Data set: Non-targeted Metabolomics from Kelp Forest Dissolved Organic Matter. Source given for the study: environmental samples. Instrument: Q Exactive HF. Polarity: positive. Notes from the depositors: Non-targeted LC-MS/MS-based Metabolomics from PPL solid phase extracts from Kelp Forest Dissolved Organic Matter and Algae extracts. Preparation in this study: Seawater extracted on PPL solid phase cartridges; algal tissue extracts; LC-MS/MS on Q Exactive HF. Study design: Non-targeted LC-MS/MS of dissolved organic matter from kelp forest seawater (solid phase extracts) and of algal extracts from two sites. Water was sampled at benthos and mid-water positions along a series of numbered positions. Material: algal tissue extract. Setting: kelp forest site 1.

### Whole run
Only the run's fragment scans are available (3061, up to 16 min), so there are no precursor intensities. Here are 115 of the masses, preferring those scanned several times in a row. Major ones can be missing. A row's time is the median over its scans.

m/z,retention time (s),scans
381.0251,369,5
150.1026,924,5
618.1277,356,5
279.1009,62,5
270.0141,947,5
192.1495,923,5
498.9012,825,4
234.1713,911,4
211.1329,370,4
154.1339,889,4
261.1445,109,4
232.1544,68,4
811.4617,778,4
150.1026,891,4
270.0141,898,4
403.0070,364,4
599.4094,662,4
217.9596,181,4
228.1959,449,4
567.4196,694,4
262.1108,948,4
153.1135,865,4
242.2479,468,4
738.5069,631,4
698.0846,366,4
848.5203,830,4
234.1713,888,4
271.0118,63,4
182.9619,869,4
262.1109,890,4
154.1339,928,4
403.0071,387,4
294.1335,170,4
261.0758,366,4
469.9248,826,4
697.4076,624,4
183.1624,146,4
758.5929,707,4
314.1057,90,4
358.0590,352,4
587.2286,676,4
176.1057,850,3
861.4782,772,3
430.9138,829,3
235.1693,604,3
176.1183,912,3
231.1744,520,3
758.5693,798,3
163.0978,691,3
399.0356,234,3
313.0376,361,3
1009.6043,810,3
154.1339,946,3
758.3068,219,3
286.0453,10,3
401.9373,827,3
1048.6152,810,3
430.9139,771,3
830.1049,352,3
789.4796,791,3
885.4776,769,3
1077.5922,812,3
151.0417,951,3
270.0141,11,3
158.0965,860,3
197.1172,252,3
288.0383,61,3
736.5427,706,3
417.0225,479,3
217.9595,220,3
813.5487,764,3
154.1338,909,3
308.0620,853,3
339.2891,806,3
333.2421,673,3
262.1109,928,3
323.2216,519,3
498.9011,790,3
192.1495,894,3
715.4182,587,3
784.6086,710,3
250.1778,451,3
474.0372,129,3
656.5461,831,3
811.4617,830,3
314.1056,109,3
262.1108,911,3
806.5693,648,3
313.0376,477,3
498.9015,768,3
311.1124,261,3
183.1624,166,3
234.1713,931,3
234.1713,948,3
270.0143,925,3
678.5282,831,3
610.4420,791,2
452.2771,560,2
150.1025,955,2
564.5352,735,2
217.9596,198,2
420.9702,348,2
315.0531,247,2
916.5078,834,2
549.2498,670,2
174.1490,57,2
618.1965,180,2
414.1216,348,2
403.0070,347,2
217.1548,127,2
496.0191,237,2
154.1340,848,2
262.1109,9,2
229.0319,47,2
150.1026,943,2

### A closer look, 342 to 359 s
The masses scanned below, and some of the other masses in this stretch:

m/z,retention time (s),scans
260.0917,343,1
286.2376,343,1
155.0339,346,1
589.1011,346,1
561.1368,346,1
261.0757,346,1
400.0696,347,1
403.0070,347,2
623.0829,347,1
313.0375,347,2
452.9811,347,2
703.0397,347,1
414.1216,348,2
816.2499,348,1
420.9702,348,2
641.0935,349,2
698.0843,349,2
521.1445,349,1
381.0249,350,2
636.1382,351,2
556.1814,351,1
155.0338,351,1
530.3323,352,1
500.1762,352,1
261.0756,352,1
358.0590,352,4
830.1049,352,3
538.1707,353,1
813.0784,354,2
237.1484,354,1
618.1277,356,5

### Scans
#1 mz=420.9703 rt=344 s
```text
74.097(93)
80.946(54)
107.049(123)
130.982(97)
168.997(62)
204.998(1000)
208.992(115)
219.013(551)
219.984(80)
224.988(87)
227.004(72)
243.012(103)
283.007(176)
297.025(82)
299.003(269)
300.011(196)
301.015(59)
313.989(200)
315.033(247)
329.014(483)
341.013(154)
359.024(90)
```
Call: Low-mass fragments fit 107.049 C7H7O+, 74.097 C4H12N+.

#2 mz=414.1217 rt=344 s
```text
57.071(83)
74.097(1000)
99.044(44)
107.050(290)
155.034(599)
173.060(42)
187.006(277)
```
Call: Tentative formulas, best first: C18H24NO8S+, score 0.81; C21H21ClN3O4+, score 0.18. Assuming C18H24NO8S+: assigned ions: 187.006 C7H7O4S+, 173.060 C11H9O2+, 155.034 C7H7O4+, 107.050 C7H7O+, 99.044 C5H7O2+, 57.071 C4H9+.

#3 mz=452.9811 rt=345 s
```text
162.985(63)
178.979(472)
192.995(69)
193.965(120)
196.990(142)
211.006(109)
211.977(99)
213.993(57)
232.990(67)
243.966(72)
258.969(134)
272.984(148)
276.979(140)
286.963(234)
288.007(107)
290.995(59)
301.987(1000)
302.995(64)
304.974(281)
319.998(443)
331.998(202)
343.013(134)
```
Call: Tentative formulas, best first: C9H12N4NaO12P2+, score 0.16.

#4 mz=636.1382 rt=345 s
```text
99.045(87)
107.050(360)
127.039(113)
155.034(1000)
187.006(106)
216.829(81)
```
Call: Low-mass fragments fit 127.039 C6H7O3+, 107.050 C7H7O+, 99.045 C5H7O2+.

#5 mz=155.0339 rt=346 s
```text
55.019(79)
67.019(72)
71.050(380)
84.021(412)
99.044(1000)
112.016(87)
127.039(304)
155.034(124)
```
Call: Ion formula C7H7O4+; adduct and structure open.
Assigned peaks:
  55.019 C3H3O+ (loss of C4H4O3)
  67.019 C4H3O+ (loss of C3H4O3)
  71.050 C4H7O+ (loss of C3O3)
  99.044 C5H7O2+ (loss of C2O2)
  127.039 C6H7O3+ (loss of CO)
  155.034 C7H7O4+ precursor

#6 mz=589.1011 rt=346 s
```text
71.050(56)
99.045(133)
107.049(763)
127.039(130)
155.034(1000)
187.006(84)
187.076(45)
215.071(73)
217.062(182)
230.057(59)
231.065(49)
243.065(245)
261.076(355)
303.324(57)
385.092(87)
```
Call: Low-mass fragments fit 127.039 C6H7O3+, 107.049 C7H7O+, 99.045 C5H7O2+, 71.050 C4H7O+.

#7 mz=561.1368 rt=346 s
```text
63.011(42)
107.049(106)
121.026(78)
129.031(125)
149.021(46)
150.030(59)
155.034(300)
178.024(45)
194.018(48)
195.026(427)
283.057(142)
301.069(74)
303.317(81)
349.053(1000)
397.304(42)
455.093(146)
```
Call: Low-mass fragments fit 155.034 C7H7O4+, 107.049 C7H7O+.

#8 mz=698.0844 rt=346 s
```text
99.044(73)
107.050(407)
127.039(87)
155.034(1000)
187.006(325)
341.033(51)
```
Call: Low-mass fragments fit 127.039 C6H7O3+, 107.050 C7H7O+, 99.044 C5H7O2+.

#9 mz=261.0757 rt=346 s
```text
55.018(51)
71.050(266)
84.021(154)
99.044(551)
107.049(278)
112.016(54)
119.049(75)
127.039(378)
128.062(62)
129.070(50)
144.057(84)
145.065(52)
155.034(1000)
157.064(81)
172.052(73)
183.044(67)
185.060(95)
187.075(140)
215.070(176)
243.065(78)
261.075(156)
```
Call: Ion formula C14H13O5+; adduct and structure open.
Assigned peaks:
  55.018 C3H3O+
  71.050 C4H7O+ (loss of C10H6O4)
  99.044 C5H7O2+ (loss of C9H6O3)
  107.049 C7H7O+ (loss of C7H6O4)
  119.049 C8H7O+ (loss of C6H6O4)
  127.039 C6H7O3+ (loss of C8H6O2)
  129.070 C10H9+ (loss of C4H4O5)
  145.065 C10H9O+ (loss of C4H4O4)
  155.034 C7H7O4+ (loss of C7H6O)
  157.064 C11H9O+ (loss of C3H4O4)
  183.044 C12H7O2+ (loss of C2H6O3)
  185.060 C12H9O2+ (loss of C2H4O3)
  187.075 C12H11O2+ (loss of C2H2O3)
  215.070 C13H11O3+ (loss of CH2O2)
  261.075 C14H13O5+ precursor

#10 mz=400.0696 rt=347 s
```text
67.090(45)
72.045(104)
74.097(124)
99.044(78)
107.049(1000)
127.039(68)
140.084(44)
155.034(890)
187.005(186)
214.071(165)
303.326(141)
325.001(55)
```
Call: Low-mass fragments fit 155.034 C7H7O4+, 127.039 C6H7O3+, 107.049 C7H7O+, 99.044 C5H7O2+, 74.097 C4H12N+, 72.045 C3H6NO+.

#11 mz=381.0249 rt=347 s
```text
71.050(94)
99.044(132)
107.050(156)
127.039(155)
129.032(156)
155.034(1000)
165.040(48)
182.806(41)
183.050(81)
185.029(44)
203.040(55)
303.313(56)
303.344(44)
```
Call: Best ion formula, uncertain: C14H14NaO9S+. This ion alone may not settle the call.
Assigned peaks:
  71.050 C4H7O+
  99.044 C5H7O2+
  107.050 C7H7O+
  127.039 C6H7O3+
  129.032 C7H6NaO+
  155.034 C7H7O4+
  165.040 C5H9O6+
  185.029 C4H9O8+ (loss of C10H5NaOS)

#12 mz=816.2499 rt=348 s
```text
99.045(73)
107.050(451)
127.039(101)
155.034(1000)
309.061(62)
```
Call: Low-mass fragments fit 127.039 C6H7O3+, 107.050 C7H7O+, 99.045 C5H7O2+.

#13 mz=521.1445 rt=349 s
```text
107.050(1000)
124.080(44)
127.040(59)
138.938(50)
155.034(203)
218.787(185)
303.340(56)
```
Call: Low-mass fragments fit 127.040 C6H7O3+, 107.050 C7H7O+.

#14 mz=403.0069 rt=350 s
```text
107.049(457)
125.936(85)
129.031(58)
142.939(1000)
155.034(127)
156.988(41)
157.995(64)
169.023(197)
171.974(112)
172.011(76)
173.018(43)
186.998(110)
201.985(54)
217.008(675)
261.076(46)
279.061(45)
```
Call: Low-mass fragments fit 155.034 C7H7O4+, 107.049 C7H7O+.

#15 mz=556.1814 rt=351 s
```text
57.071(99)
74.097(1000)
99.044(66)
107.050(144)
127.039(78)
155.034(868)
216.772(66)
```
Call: Tentative formulas, best first: C28H30NO11+, score 0.83. Assuming C28H30NO11+: assigned product ions: 155.034 C7H7O4+, 127.039 C6H7O3+, 107.050 C7H7O+, 99.044 C5H7O2+, 74.097 C4H12N+, 57.071 C4H9+.

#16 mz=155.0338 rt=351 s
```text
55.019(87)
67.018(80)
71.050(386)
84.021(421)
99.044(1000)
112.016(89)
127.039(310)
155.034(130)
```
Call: Ion formula C7H7O4+; adduct and structure open.
Assigned peaks:
  55.019 C3H3O+ (loss of C4H4O3)
  67.018 C4H3O+ (loss of C3H4O3)
  71.050 C4H7O+ (loss of C3O3)
  99.044 C5H7O2+ (loss of C2O2)
  127.039 C6H7O3+ (loss of CO)
  155.034 C7H7O4+ precursor

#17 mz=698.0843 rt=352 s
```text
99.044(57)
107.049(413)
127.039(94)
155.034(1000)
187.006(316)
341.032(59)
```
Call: Low-mass fragments fit 127.039 C6H7O3+, 107.049 C7H7O+, 99.044 C5H7O2+.

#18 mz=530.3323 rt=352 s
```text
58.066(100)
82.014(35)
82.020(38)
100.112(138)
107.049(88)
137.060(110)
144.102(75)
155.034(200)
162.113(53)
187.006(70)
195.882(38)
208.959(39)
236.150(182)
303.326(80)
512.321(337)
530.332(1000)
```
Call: Low-mass fragments fit 162.113 C7H16NO3+, 155.034 C7H7O4+, 107.049 C7H7O+, 100.112 C6H14N+, 58.066 C3H8N+.

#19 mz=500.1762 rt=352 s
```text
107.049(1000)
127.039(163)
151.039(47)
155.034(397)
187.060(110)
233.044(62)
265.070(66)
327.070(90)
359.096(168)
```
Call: Best ion formula, uncertain: C22H30NO12+.
Assigned peaks:
  107.049 C7H7O+
  127.039 C6H7O3+
  151.039 C8H7O3+
  155.034 C7H7O4+
  187.060 C8H11O5+

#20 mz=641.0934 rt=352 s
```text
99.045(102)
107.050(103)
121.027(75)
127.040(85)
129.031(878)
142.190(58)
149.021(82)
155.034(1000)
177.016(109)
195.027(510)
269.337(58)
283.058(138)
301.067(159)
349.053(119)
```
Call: Low-mass fragments fit 107.050 C7H7O+, 99.045 C5H7O2+.

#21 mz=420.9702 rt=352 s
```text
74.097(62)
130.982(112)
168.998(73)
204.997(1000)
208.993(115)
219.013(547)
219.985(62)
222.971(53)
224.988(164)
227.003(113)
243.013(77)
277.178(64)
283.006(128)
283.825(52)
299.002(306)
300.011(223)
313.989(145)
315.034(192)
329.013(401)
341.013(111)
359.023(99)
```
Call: Precursor loses SO3 to 341.013. Low-mass fragments fit 74.097 C4H12N+.

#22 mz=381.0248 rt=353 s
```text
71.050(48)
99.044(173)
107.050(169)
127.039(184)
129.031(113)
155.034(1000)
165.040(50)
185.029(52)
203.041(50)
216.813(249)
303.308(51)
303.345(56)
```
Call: Best ion formula, uncertain: C14H14NaO9S+. This ion alone may not settle the call.
Assigned peaks:
  71.050 C4H7O+
  99.044 C5H7O2+
  107.050 C7H7O+
  127.039 C6H7O3+
  129.031 C7H6NaO+
  155.034 C7H7O4+
  165.040 C5H9O6+
  185.029 C4H9O8+ (loss of C10H5NaOS)

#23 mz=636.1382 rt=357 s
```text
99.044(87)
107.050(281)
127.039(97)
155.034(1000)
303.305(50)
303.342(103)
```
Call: Tentative formulas, best first: C28H30NO14S+, score 0.78. Assuming C28H30NO14S+: assigned ions: 155.034 C7H7O4+, 127.039 C6H7O3+, 107.050 C7H7O+, 99.044 C5H7O2+.

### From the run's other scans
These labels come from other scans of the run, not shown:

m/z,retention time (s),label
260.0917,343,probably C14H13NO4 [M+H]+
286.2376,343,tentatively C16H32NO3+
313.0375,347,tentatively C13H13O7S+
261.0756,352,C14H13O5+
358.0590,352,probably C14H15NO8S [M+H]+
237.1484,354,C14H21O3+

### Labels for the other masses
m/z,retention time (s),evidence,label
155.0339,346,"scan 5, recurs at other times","C7H7O4+ (perhaps background, or a peak's tail)"
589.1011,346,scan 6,unknown
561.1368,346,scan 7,unknown
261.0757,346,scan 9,C14H13O5+
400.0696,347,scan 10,unknown
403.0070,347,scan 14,unknown
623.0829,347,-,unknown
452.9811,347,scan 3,unknown
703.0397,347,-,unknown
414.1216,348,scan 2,unknown
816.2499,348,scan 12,unknown
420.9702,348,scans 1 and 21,unknown
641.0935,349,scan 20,unknown
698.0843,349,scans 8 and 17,unknown
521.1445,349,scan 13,unknown
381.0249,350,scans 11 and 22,tentatively C14H14NaO9S+
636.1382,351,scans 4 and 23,unknown
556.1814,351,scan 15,unknown
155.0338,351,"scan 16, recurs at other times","C7H7O4+ (perhaps background, or a peak's tail)"
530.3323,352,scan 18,unknown
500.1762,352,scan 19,tentatively C22H30NO12+
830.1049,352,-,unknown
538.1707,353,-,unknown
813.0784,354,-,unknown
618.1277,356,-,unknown